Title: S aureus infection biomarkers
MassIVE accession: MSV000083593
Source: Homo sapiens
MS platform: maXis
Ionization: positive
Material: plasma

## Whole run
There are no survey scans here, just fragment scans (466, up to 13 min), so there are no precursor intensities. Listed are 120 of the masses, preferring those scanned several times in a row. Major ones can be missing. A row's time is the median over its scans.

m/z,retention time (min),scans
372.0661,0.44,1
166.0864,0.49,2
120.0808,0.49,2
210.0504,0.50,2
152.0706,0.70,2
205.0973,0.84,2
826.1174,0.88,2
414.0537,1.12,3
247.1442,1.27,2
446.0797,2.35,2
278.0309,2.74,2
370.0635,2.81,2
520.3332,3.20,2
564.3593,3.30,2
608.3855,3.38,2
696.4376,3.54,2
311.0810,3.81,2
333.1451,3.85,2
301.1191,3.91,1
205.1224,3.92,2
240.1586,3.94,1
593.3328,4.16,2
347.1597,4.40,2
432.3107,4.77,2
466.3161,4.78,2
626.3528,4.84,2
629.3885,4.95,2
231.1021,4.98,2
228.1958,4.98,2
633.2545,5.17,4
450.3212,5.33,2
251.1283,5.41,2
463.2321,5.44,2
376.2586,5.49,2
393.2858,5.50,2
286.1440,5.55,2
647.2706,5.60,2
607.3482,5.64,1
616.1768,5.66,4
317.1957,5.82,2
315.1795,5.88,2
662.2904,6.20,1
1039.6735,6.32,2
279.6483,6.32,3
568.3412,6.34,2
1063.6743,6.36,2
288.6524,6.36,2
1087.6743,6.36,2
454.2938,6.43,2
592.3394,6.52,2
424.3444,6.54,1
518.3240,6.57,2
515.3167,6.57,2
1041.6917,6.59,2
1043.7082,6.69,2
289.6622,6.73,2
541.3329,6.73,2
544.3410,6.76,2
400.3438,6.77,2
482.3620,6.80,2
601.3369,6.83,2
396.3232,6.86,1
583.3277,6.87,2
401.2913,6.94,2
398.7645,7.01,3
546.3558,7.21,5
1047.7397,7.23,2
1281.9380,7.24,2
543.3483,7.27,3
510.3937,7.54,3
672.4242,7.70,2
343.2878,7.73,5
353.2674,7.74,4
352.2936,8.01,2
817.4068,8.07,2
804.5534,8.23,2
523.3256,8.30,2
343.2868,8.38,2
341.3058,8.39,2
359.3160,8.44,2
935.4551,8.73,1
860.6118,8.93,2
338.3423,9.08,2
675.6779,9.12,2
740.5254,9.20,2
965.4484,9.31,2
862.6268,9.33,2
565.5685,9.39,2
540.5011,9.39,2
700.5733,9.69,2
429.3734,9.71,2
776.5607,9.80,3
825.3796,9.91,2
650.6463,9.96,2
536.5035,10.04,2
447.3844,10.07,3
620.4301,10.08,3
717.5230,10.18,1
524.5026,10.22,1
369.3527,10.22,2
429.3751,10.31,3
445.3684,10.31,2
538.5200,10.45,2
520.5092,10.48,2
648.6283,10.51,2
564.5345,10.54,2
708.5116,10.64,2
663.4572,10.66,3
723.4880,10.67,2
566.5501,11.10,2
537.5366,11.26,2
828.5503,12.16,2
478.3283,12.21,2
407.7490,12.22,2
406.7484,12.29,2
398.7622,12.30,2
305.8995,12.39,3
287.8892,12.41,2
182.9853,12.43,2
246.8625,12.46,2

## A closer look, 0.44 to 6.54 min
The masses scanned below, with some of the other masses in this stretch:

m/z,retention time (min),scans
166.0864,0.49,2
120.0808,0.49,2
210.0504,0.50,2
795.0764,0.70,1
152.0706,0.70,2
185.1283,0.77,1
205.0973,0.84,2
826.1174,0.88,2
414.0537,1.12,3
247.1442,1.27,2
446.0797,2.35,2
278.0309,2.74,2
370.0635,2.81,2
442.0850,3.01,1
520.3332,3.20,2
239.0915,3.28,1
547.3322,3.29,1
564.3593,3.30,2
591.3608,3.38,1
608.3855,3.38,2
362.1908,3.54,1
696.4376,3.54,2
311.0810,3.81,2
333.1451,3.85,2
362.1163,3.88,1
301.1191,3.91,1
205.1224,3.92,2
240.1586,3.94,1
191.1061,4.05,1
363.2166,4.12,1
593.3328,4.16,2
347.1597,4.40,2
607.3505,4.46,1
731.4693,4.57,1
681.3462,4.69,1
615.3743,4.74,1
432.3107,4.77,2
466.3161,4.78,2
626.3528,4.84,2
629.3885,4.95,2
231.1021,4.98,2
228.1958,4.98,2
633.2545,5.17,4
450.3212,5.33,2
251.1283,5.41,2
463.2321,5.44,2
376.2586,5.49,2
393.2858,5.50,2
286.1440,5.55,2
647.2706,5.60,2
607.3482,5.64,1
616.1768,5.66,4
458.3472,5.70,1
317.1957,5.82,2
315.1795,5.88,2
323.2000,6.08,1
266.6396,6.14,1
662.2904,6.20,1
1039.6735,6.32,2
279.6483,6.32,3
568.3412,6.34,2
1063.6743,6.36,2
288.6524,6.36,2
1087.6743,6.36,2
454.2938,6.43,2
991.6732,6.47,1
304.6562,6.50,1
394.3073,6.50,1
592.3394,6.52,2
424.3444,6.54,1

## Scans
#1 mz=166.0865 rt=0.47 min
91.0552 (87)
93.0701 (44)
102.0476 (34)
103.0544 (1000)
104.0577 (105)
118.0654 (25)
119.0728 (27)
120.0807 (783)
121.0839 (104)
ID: [M+H]+ of C9H11NO2; best candidate, uncertain: Phenylalanine, NC(Cc1ccccc1)C(=O)O. (p = 0.68).
Possible structures for C9H11NO2 [M+H]+ (probability): Phenylalanine, NC(Cc1ccccc1)C(=O)O (68%) | not listed (32%)
Fragment ions: 91.0552: C7H7+ loss of C2H5NO2 | 93.0701: C7H9+ loss of C2H3NO2 | 103.0544: C8H7+ loss of CH5NO2 | 120.0807: C8H10N+ loss of CH2O2

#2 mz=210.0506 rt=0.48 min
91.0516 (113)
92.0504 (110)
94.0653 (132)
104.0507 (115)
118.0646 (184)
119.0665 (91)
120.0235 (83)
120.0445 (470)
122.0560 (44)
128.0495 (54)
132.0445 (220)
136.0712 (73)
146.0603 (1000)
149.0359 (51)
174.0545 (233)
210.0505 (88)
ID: Appears at about the same time as scan 1, and together they fit one molecule, C9H11NO2, as [M+H]+ there and [M+2Na-H]+ here. Without that clue: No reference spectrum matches. No confident formula. Fragments with one fitting formula: 128.0495 C9H6N+.

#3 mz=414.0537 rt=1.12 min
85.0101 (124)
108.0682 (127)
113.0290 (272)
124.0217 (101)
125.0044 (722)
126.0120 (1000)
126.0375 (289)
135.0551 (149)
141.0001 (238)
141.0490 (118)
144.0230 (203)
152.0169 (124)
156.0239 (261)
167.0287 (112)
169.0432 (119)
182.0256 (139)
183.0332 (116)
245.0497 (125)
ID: Tentative composition C14H16N5O6S2+. (p = 0.69).
Fragment ions: 85.0101: C4H5S+ | 108.0682: C6H8N2+• | 124.0217: C6H6NS+ | 125.0044: C4H3N3S+• | 126.0120: C4H4N3S+ | 126.0375: C6H8NS+ | 135.0551: C7H7N2O+ | 141.0001: C6H5O2S+ | 141.0490: C6H9N2S+ | 144.0230: C4H6N3OS+ | 152.0169: C7H6NOS+ | 156.0239: C5H6N3OS+ | 169.0432: C7H9N2OS+

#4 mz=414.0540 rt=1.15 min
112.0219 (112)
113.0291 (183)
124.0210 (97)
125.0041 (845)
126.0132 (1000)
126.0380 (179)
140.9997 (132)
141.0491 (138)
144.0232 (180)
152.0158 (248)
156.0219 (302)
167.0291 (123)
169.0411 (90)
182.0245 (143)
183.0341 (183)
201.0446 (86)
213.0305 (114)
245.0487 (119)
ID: Tentative composition C14H16N5O6S2+. (p = 0.69).
Fragment ions: 112.0219: C5H6NS+ | 124.0210: C6H6NS+ | 125.0041: C4H3N3S+• | 126.0132: C4H4N3S+ | 126.0380: C6H8NS+ | 141.0491: C6H9N2S+ | 144.0232: C4H6N3OS+ | 156.0219: C5H6N3OS+ | 183.0341: C6H7N4OS+

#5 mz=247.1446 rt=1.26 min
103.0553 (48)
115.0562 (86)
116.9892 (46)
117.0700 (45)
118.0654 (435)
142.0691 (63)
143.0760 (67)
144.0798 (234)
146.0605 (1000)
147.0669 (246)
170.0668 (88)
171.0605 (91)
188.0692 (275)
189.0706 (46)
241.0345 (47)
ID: Tentative composition C14H19N2O2+. The call may need more than this one scan. (p = 0.76).
Fragment ions: 103.0553: C8H7+ | 117.0700: C9H9+ | 118.0654: C8H8N+ | 146.0605: C9H8NO+

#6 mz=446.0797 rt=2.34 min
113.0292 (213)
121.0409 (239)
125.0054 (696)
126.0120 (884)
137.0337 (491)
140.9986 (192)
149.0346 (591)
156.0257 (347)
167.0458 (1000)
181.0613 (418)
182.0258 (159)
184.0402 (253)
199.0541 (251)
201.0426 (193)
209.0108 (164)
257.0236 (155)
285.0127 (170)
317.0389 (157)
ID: Ion C15H20N5O7S2+, likely [M+H]+ of C15H19N5O7S2; structure open. (p = 0.87).
Fragment ions: 121.0409: C6H5N2O+ | 125.0054: C6H5OS+ | 126.0120: C4H4N3S+ | 140.9986: C4H3N3OS+• | 149.0346: C7H5N2O2+ | 167.0458: C7H7N2O3+ | 181.0613: C8H9N2O3+ | 199.0541: C8H11N2O2S+ | 257.0236: C9H9N2O5S+ | 285.0127: C9H9N4O3S2+ | 317.0389: C10H13N4O4S2+

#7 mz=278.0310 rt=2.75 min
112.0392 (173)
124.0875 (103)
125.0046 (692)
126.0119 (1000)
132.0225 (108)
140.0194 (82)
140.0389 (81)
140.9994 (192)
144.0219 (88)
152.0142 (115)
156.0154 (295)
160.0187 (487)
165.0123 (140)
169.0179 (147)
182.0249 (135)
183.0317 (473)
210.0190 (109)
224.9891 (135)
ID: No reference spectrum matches. Formula candidates: C10H13FNO3S2+, score 0.10. Fragments with one fitting formula: 112.0392 C5H6NO2+.

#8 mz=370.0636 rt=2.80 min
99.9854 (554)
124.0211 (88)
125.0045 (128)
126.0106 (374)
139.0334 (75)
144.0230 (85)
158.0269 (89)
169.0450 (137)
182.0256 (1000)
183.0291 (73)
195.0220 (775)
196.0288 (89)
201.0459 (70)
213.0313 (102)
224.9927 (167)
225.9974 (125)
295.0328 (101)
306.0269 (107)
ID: Tentative composition C13H16N5O4S2+. (p = 0.70).
Fragment ions: 99.9854: C3H2NOS+ | 124.0211: C6H6NS+ | 125.0045: C4H3N3S+• | 139.0334: C6H7N2S+ | 144.0230: C4H6N3OS+ | 158.0269: C6H8NO2S+ | 182.0256: C6H6N4OS+• | 195.0220: C8H7N2O2S+ | 196.0288: C6H6N5OS+ | 224.9927: C9H7NO2S2+• | 295.0328: C11H11N4O2S2+ loss of C2H5NO2

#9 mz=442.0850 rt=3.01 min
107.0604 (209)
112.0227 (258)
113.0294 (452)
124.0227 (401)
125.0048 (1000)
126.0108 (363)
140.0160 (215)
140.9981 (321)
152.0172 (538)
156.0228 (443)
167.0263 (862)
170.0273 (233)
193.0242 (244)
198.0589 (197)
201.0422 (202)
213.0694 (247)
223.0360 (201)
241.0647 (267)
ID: Ion C16H20N5O6S2+, likely [M+H]+ of C16H19N5O6S2; structure open. (p = 0.97).
Fragment ions: 107.0604: C6H7N2+ | 112.0227: C5H6NS+ | 124.0227: C6H6NS+ | 140.0160: C6H6NOS+ | 152.0172: C7H6NOS+ | 156.0228: C5H6N3OS+ | 167.0263: C5H5N5S+• | 170.0273: C7H8NO2S+ | 193.0242: C8H5N2O4+ | 198.0589: C9H12NO2S+ | 213.0694: C9H13N2O2S+ | 241.0647: C10H13N2O3S+

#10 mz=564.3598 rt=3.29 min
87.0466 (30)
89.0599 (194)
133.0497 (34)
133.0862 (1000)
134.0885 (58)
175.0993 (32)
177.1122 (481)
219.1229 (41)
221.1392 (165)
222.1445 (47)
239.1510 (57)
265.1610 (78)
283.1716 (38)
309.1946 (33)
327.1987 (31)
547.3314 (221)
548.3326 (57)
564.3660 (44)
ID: C24H50O13, [M+NH4]+: dodecaethylene glycol or an isomer (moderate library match). OCCOCCOCCOCCOCCOCCOCCOCCOCCOCCOCCOCCO. Belongs to Organooxygen compounds.
Fragment ions: 89.0599: C4H9O2+ | 133.0862: C6H13O3+ | 177.1122: C8H17O4+ | 221.1392: C10H21O5+ | 265.1610: C19H21O+ | 547.3314: C24H51O13+ loss of NH3 | 564.3660: C24H54NO13+ (precursor)

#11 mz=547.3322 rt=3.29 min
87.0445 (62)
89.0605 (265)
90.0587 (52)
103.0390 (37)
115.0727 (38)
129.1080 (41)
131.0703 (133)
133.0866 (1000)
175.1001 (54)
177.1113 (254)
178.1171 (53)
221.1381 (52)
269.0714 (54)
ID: Appears at about the same time as scan 10, and together they fit one molecule, C24H50O13, as [M+NH4]+ there and [M+H]+ here. The ion is then C24H51O13+.
Fragment ions: 87.0445: C4H7O2+ | 89.0605: C4H9O2+ | 131.0703: C6H11O3+ | 133.0866: C6H13O3+ | 177.1113: C8H17O4+ | 221.1381: C10H21O5+

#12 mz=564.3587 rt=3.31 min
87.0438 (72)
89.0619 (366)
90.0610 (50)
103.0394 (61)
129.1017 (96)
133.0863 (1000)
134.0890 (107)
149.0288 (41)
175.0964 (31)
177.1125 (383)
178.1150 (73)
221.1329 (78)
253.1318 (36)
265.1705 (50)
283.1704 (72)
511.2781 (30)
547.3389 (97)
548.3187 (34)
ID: Likely dodecaethylene glycol, OCCOCCOCCOCCOCCOCCOCCOCCOCCOCCOCCOCCO (C24H50O13, [M+NH4]+). A better scan would help confirm this. (p = 0.75).
Possible structures for C24H50O13 [M+NH4]+ (probability): dodecaethylene glycol, OCCOCCOCCOCCOCCOCCOCCOCCOCCOCCOCCOCCO (75%) | COC(COCCOCCOCCOCCOCCOCCOCCOCCOCCOCCO)OC (8%) | OCCOCCOCCOCCOCCOCCCCOCCOCCOCCOCCOCCOO (4%) | not listed (13%)
Fragment ions: 87.0438: C4H7O2+ | 103.0394: C4H7O3+ | 133.0863: C6H13O3+ | 177.1125: C8H17O4+ | 221.1329: C17H17+ | 283.1704: C19H23O2+

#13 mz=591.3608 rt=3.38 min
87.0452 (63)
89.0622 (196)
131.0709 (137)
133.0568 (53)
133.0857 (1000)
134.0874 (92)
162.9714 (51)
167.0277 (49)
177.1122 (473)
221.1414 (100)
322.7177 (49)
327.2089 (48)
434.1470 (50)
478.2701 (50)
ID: Likely HO-PEG13-OH, OCCOCCOCCOCCOCCOCCOCCOCCOCCOCCOCCOCCOCCO (C26H54O14, [M+H]+). A better scan would help confirm this. (p = 0.79).
Possible structures for C26H54O14 [M+H]+ (probability): HO-PEG13-OH, OCCOCCOCCOCCOCCOCCOCCOCCOCCOCCOCCOCCOCCO (79%) | not listed (21%)
Fragment ions: 87.0452: C4H7O2+ | 131.0709: C6H11O3+ | 133.0857: C6H13O3+ | 177.1122: C8H17O4+

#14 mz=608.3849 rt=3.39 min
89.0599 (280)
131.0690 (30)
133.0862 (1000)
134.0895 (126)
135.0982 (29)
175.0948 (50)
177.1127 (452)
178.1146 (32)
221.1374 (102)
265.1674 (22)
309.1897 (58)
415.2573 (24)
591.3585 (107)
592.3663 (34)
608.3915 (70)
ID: Elutes with scan 13, and together they fit one molecule, C26H54O14, as [M+H]+ there and [M+NH4]+ here. Formula C26H54O14, ion [M+NH4]+. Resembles HO-PEG13-OH (C(CO)OCCOCCOCCOCCOCCOCCOCCOCCOCCOCCOCCOCCO) but not peak for peak; possibly an isomer.
Fragment ions: 89.0599: C4H9O2+ | 133.0862: C6H13O3+ | 177.1127: C8H17O4+ | 221.1374: C10H21O5+ | 608.3915: C26H58NO14+ (precursor)

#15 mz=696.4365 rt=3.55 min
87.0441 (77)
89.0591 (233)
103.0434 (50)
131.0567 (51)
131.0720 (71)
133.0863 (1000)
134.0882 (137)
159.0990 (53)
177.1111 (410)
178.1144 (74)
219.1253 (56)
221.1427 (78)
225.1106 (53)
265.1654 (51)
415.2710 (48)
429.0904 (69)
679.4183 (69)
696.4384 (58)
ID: Likely HO-PEG15-OH, OCCOCCOCCOCCOCCOCCOCCOCCOCCOCCOCCOCCOCCOCCOCCO (C30H62O16, [M+NH4]+). (p = 0.79). Likely class: Organooxygen compounds. A better scan would help confirm this.
Possible structures for C30H62O16 [M+NH4]+ (probability): HO-PEG15-OH, OCCOCCOCCOCCOCCOCCOCCOCCOCCOCCOCCOCCOCCOCCOCCO (79%) | not listed (21%)
Fragment ions: 87.0441: C4H7O2+ | 89.0591: C4H9O2+ | 133.0863: C6H13O3+ | 265.1654: C12H25O6+ | 696.4384: C30H66NO16+ (precursor)

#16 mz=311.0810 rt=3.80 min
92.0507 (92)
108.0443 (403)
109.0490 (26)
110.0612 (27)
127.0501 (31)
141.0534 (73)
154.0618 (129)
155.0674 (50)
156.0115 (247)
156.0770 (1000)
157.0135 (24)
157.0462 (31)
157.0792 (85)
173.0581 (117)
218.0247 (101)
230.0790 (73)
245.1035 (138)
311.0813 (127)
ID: Likely Sulfadimethoxine, COc1cc(NS(=O)(=O)c2ccc(N)cc2)nc(OC)n1 (C12H14N4O4S, [M+H]+). (p = 0.78). Likely class: Benzene and substituted derivatives.
Possible structures for C12H14N4O4S [M+H]+ (probability): Sulfadimethoxine, COc1cc(NS(=O)(=O)c2ccc(N)cc2)nc(OC)n1 (78%) | sulphamoprine, COc1cc(OC)nc(NS(=O)(=O)c2ccc(N)cc2)n1 (9%) | Sulfadoxine, COc1ncnc(NS(=O)(=O)c2ccc(N)cc2)c1OC (5%) | not listed (8%)
Fragment ions: 92.0507: C6H6N+ | 108.0443: C6H6NO+ | 154.0618: C6H8N3O2+ | 156.0115: C6H6NO2S+ | 156.0770: C6H10N3O2+ | 173.0581: C9H7N3O+• | 218.0247: C6H8N3O4S+ loss of C6H7N | 245.1035: C12H13N4O2+ loss of H2O2S | 311.0813: C12H15N4O4S+ (precursor)

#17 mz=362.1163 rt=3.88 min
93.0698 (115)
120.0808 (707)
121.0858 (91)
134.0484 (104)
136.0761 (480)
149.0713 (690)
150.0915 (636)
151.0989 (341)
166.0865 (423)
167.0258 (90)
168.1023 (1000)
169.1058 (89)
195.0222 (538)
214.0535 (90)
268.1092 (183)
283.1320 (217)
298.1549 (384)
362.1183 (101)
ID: [M+H]+ of C17H19N3O4S. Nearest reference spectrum Omeprazole sulfone, COc1ccc2[nH]c(S(=O)(=O)Cc3ncc(C)c(OC)c3C)nc2c1; the fit is partial, so an isomer is as likely. (Benzimidazoles).
Fragment ions: 93.0698: C7H9+ | 120.0808: C8H10N+ | 134.0484: C7H6N2O+• | 136.0761: C8H10NO+ | 149.0713: C8H9N2O+ | 150.0915: C9H12NO+ | 151.0989: C9H13NO+• | 166.0865: C9H12NO2+ | 168.1023: C9H14NO2+ | 214.0535: C9H12NO3S+ | 283.1320: C16H17N3O2+• | 298.1549: C17H20N3O2+ loss of O2S | 362.1183: C17H20N3O4S+ (precursor)

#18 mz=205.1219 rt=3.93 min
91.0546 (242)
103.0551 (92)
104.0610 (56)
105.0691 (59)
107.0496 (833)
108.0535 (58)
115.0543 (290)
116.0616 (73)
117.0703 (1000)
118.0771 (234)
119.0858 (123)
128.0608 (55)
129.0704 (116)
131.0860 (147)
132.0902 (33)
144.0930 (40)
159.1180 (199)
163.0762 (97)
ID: Composition C13H17O2+; not identified further. (p = 1.00).
Fragment ions: 91.0546: C7H7+ | 103.0551: C8H7+ | 105.0691: C8H9+ | 107.0496: C7H7O+ loss of C6H10O | 115.0543: C9H7+ loss of C4H10O2 | 117.0703: C9H9+ loss of C4H8O2 | 118.0771: C9H10+• | 119.0858: C9H11+ loss of C4H6O2 | 129.0704: C10H9+ loss of C3H8O2 | 131.0860: C10H11+ loss of C3H6O2 | 159.1180: C12H15+ loss of CH2O2 | 163.0762: C10H11O2+ loss of C3H6

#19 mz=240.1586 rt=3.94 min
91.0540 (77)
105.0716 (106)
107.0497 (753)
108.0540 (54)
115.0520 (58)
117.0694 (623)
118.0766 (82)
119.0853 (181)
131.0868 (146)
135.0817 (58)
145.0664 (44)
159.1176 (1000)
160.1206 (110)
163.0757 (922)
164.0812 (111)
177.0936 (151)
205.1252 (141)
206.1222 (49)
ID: C13H18O3, [M+NH4]+: 2-Hydroxyibuprofen or an isomer (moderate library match). CC(C(=O)O)c1ccc(CC(C)(C)O)cc1.
Fragment ions: 91.0540: C7H7+ | 107.0497: C7H7O+ | 117.0694: C9H9+ | 119.0853: C9H11+ | 131.0868: C10H11+ | 159.1176: C12H15+ | 163.0757: C10H11O2+

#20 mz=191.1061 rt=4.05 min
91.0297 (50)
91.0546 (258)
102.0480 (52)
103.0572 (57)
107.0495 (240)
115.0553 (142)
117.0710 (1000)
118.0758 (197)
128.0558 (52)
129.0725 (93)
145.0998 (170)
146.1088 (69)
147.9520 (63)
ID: Composition C12H15O2+; not identified further. (p = 1.00).
Fragment ions: 91.0546: C7H7+ | 107.0495: C7H7O+ loss of C5H8O | 115.0553: C9H7+ loss of C3H8O2 | 117.0710: C9H9+ loss of C3H6O2

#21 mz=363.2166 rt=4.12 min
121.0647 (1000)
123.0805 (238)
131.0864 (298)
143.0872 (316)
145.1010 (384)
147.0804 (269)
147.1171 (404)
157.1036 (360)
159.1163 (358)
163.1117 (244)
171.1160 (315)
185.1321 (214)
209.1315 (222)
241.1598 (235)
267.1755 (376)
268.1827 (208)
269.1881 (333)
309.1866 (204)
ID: Formula C21H30O5, ion [M+H]+. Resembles Hydrocortisone (CC12CCC(=O)C=C1CCC1C2C(O)CC2(C)C1CCC2(O)C(=O)CO) but not peak for peak; possibly an isomer. Compound class: Lipids and lipid-like molecules / Steroids and steroid derivatives.
Fragment ions: 121.0647: C8H9O+ | 123.0805: C8H11O+ | 131.0864: C10H11+ | 145.1010: C11H13+ | 147.0804: C10H11O+ | 147.1171: C11H15+ | 159.1163: C12H15+ | 163.1117: C11H15O+ | 185.1321: C14H17+ | 241.1598: C17H21O+ | 267.1755: C19H23O+ | 309.1866: C21H25O2+ loss of 3 H2O

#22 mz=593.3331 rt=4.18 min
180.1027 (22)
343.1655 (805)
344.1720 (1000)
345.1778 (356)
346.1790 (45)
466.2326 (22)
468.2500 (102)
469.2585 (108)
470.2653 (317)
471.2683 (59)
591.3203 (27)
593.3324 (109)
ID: Ion C33H45N4O6+, likely [M+H]+ of C33H44N4O6; structure open. (p = 0.88). Likely class: Tetrapyrroles and derivatives.
Possible structures for C33H44N4O6 [M+H]+ (probability): CCC1=C(C)C(=O)NC1CC1=NC(=Cc2[nH]c(CC3NC(=O)C(CC)C3C)c(C)c2CCC(=O)O)C(CCC(=O)O)=C1C (in silico) (12%) | CCC=C(C)C(Cc1[nH]c(C=C2N=C(CC3NC(=O)C(C)=C3CC)C(C)=C2CCC(=O)O)c(CCC(=O)O)c1C)NC=O (4%) | not listed (84%)
Fragment ions: 343.1655: C19H23N2O4+ | 468.2500: C26H34N3O5+ | 469.2585: C28H37O6+ | 470.2653: C26H36N3O5+ | 593.3324: C33H45N4O6+ (precursor)

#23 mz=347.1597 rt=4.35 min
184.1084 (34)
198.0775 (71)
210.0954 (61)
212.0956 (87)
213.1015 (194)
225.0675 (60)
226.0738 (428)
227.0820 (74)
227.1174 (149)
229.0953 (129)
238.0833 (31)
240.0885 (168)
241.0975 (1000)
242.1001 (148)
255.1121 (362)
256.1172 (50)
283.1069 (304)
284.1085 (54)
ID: Ion C18H23N2O5+, likely [M+H]+ of C18H22N2O5; structure open. (p = 0.95).
Fragment ions: 198.0775: C9H12NO4+ | 213.1015: C13H13N2O+ | 226.0738: C13H10N2O2+• | 227.0820: C13H11N2O2+ | 227.1174: C14H15N2O+ | 229.0953: C10H15NO5+• | 240.0885: C11H14NO5+ | 241.0975: C14H13N2O2+ | 255.1121: C15H15N2O2+ loss of C3H8O3 | 283.1069: C16H15N2O3+

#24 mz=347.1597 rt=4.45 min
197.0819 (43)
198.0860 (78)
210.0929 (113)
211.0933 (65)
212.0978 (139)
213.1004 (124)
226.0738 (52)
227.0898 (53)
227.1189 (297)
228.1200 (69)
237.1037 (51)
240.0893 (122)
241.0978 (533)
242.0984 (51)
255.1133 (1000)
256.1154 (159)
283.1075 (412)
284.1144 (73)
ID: Tentative composition C18H23N2O5+. (p = 0.55).
Fragment ions: 197.0819: C10H13O4+ | 210.0929: C14H12NO+ | 213.1004: C10H15NO4+• | 227.1189: C14H15N2O+ | 237.1037: C15H13N2O+ | 240.0893: C14H12N2O2+• | 241.0978: C14H13N2O2+ | 255.1133: C15H15N2O2+ loss of C3H8O3 | 283.1075: C16H15N2O3+

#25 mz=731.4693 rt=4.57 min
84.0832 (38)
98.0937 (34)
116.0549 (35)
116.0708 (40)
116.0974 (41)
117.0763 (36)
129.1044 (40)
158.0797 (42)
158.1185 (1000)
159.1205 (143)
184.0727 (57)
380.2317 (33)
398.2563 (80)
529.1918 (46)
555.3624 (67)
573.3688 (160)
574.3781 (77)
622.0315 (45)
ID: Tentative composition C37H67N2O12+. (p = 0.77). Likely class: Organooxygen compounds.
Fragment ions: 116.0708: C5H10NO2+ | 158.1185: C8H16NO2+ | 398.2563: C21H36NO6+ | 574.3781: C26H56NO12+

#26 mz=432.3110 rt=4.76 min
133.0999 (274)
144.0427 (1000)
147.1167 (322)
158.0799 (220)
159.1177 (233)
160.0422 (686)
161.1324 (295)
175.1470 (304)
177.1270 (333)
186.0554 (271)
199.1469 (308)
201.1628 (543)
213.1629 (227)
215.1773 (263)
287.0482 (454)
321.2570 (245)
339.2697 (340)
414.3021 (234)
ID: [M+H-H2O]+ of C26H43NO5; probably Glycoursodeoxycholic acid, CC(CCC(=O)NCC(=O)O)C1CCC2C3C(O)CC4CC(O)CCC4(C)C3CCC12C or a near isomer.

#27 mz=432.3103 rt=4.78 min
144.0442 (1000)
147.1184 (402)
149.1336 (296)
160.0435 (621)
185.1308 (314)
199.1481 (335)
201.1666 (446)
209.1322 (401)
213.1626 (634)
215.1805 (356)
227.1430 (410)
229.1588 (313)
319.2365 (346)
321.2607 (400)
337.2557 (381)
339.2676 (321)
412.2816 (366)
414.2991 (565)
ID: glycodeoxycholic acid, CC(CCC(=O)NCC(=O)O)C1CCC2C3CCC4CC(O)CCC4(C)C3CC(O)C12C or a close isomer (C26H43NO5, [M+H-H2O]+). (p = 0.93).
Possible structures for C26H43NO5 [M+H-H2O]+ (probability): glycodeoxycholic acid, CC(CCC(=O)NCC(=O)O)C1CCC2C3CCC4CC(O)CCC4(C)C3CC(O)C12C (48%) | Glycoursodeoxycholic acid, CC(CCC(=O)NCC(=O)O)C1CCC2C3C(O)CC4CC(O)CCC4(C)C3CCC12C (4%) | not listed (48%)
Fragment ions: 144.0442: C9H6NO+ | 149.1336: C11H17+ | 199.1481: C15H19+ | 209.1322: C16H17+ | 215.1805: C16H23+ | 227.1430: C16H19O+ | 229.1588: C16H21O+ | 321.2607: C24H33+ | 339.2676: C24H35O+ loss of C2H7NO3 | 414.2991: C26H40NO3+ loss of H2O

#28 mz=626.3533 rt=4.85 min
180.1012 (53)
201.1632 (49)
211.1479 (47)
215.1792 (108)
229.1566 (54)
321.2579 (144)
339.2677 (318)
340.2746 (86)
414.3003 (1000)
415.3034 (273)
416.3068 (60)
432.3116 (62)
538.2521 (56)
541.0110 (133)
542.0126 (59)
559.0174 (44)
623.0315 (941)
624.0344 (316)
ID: Ion C32H52NO11+, likely [M+H]+ of C32H51NO11; structure open.

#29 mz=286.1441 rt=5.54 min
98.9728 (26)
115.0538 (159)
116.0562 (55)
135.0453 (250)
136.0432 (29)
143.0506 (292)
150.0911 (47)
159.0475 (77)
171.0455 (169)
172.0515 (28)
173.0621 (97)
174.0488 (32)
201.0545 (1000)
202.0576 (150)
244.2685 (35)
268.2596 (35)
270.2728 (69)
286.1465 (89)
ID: Composition C17H20NO3+; not identified further. (p = 1.00). Likely class: Benzodioxoles.
Fragment ions: 115.0538: C9H7+ | 135.0453: C8H7O2+ | 143.0506: C10H7O+ | 150.0911: C9H12NO+ | 171.0455: C11H7O2+ | 201.0545: C12H9O3+ loss of C5H11N | 286.1465: C17H20NO3+ (precursor)

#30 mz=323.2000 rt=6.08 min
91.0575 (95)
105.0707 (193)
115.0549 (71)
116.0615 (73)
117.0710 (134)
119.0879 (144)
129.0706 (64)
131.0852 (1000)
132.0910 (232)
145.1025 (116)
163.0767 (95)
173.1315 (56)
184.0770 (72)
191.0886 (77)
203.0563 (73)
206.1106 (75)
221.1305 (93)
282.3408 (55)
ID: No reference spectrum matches. No confident formula. Fragments with one fitting formula: 145.1025 C11H13+, 131.0852 C10H11+, 129.0706 C10H9+, 117.0710 C9H9+, 115.0549 C9H7+, 105.0707 C8H9+.

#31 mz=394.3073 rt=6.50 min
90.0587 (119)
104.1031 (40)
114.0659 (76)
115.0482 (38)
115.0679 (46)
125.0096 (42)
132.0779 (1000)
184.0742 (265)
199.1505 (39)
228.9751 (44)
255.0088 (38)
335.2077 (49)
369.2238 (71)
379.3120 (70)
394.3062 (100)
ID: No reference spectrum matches. Formula candidates: C20H45NO4P+, score 0.34; C22H40N3O3+, score 0.08. Fragments with one fitting formula: 114.0659 C4H8N3O+.

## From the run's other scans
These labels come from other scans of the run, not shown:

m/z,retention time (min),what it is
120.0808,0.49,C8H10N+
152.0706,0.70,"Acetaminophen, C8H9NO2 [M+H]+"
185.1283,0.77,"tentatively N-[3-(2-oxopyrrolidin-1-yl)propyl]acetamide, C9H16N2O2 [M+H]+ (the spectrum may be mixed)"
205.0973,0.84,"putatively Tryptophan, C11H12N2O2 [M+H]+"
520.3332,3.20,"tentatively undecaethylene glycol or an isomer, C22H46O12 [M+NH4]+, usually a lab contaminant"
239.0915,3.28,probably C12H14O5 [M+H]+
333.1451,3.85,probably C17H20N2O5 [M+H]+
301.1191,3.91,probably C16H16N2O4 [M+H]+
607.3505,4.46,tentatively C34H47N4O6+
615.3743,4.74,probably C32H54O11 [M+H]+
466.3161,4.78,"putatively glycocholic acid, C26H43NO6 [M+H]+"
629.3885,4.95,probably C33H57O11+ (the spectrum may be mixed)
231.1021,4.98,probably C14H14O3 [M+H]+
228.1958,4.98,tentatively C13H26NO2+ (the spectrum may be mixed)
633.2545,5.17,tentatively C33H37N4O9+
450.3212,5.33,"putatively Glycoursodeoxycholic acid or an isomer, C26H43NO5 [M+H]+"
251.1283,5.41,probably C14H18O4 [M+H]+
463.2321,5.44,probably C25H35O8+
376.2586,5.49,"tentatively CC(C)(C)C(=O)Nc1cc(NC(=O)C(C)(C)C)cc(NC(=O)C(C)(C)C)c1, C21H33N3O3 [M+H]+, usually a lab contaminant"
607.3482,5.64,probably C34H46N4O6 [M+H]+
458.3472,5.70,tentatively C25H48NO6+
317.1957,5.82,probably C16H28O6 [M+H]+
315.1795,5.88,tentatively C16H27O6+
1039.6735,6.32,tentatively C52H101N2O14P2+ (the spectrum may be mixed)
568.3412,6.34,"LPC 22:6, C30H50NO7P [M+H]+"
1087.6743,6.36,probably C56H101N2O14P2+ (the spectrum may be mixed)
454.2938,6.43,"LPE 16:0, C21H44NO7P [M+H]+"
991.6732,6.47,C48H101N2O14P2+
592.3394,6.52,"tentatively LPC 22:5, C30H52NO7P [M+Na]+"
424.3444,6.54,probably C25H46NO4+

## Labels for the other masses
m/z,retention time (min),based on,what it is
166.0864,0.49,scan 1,"tentatively Phenylalanine, C9H11NO2 [M+H]+"
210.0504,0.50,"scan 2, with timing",probably [M+2Na-H]+ of the molecule that gives 166.0864 (tentatively Phenylalanine)
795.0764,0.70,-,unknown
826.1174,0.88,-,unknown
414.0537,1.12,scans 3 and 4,tentatively C14H16N5O6S2+
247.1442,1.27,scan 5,tentatively C14H19N2O2+
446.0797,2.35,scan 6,probably C15H19N5O7S2 [M+H]+
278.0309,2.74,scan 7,unknown
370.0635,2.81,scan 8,tentatively C13H16N5O4S2+
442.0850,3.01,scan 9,probably C16H19N5O6S2 [M+H]+
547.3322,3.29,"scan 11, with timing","probably [M+H]+ of the molecule that gives 564.3593 (likely dodecaethylene glycol), usually a lab contaminant"
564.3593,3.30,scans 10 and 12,"likely dodecaethylene glycol, C24H50O13 [M+NH4]+, usually a lab contaminant"
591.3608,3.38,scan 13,"likely HO-PEG13-OH, C26H54O14 [M+H]+, usually a lab contaminant"
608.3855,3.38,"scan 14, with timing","probably [M+NH4]+ of the molecule that gives 591.3608 (likely HO-PEG13-OH), usually a lab contaminant"
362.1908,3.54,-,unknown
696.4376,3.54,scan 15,"likely HO-PEG15-OH, C30H62O16 [M+NH4]+, usually a lab contaminant"
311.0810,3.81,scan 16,"likely Sulfadimethoxine, C12H14N4O4S [M+H]+, often an added standard"
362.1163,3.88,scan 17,"tentatively Omeprazole sulfone or an isomer, C17H19N3O4S [M+H]+"
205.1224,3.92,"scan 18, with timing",probably [M+H-H2O]+ of the molecule that gives 240.1586 (tentatively 2-Hydroxyibuprofen or an isomer)
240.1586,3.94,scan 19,"tentatively 2-Hydroxyibuprofen or an isomer, C13H18O3 [M+NH4]+"
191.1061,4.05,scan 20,C12H15O2+
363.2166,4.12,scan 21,"tentatively Hydrocortisone or an isomer, C21H30O5 [M+H]+"
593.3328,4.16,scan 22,probably C33H44N4O6 [M+H]+
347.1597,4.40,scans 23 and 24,probably C18H22N2O5 [M+H]+
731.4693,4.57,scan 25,tentatively C37H67N2O12+
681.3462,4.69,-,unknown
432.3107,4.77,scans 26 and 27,"likely Glycoursodeoxycholic acid or an isomer, C26H43NO5 [M+H-H2O]+"
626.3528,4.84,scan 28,probably C32H51NO11 [M+H]+
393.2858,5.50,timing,"probably [M+NH4]+ of the molecule that gives 376.2586 (C21H33N3O3), usually a lab contaminant"
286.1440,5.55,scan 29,C17H20NO3+
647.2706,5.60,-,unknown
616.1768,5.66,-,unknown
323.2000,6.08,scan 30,unknown
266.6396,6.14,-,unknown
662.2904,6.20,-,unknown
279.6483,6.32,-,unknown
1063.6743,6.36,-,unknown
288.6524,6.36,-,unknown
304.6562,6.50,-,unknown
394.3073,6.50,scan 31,unknown

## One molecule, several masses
- At 0.49 min, 2 masses probably come from one molecule, tentatively Phenylalanine (C9H11NO2): 166.0864 [M+H]+ and 210.0504 [M+2Na-H]+.
- At 3.30 min, 2 masses probably come from one molecule, likely dodecaethylene glycol (C24H50O13), usually a lab contaminant: 564.3593 [M+NH4]+ and 547.3322 [M+H]+.
- At 3.38 min, 2 masses probably come from one molecule, likely HO-PEG13-OH (C26H54O14), usually a lab contaminant: 591.3608 [M+H]+ and 608.3855 [M+NH4]+.
- At 3.94 min, 2 masses probably come from one molecule, tentatively 2-Hydroxyibuprofen or an isomer (C13H18O3): 240.1586 [M+NH4]+ and 205.1224 [M+H-H2O]+.
- At 5.49 min, 2 masses probably come from one molecule, tentatively CC(C)(C)C(=O)Nc1cc(NC(=O)C(C)(C)C)cc(NC(=O)C(C)(C)C)c1 (C21H33N3O3), usually a lab contaminant: 376.2586 [M+H]+ and 393.2858 [M+NH4]+.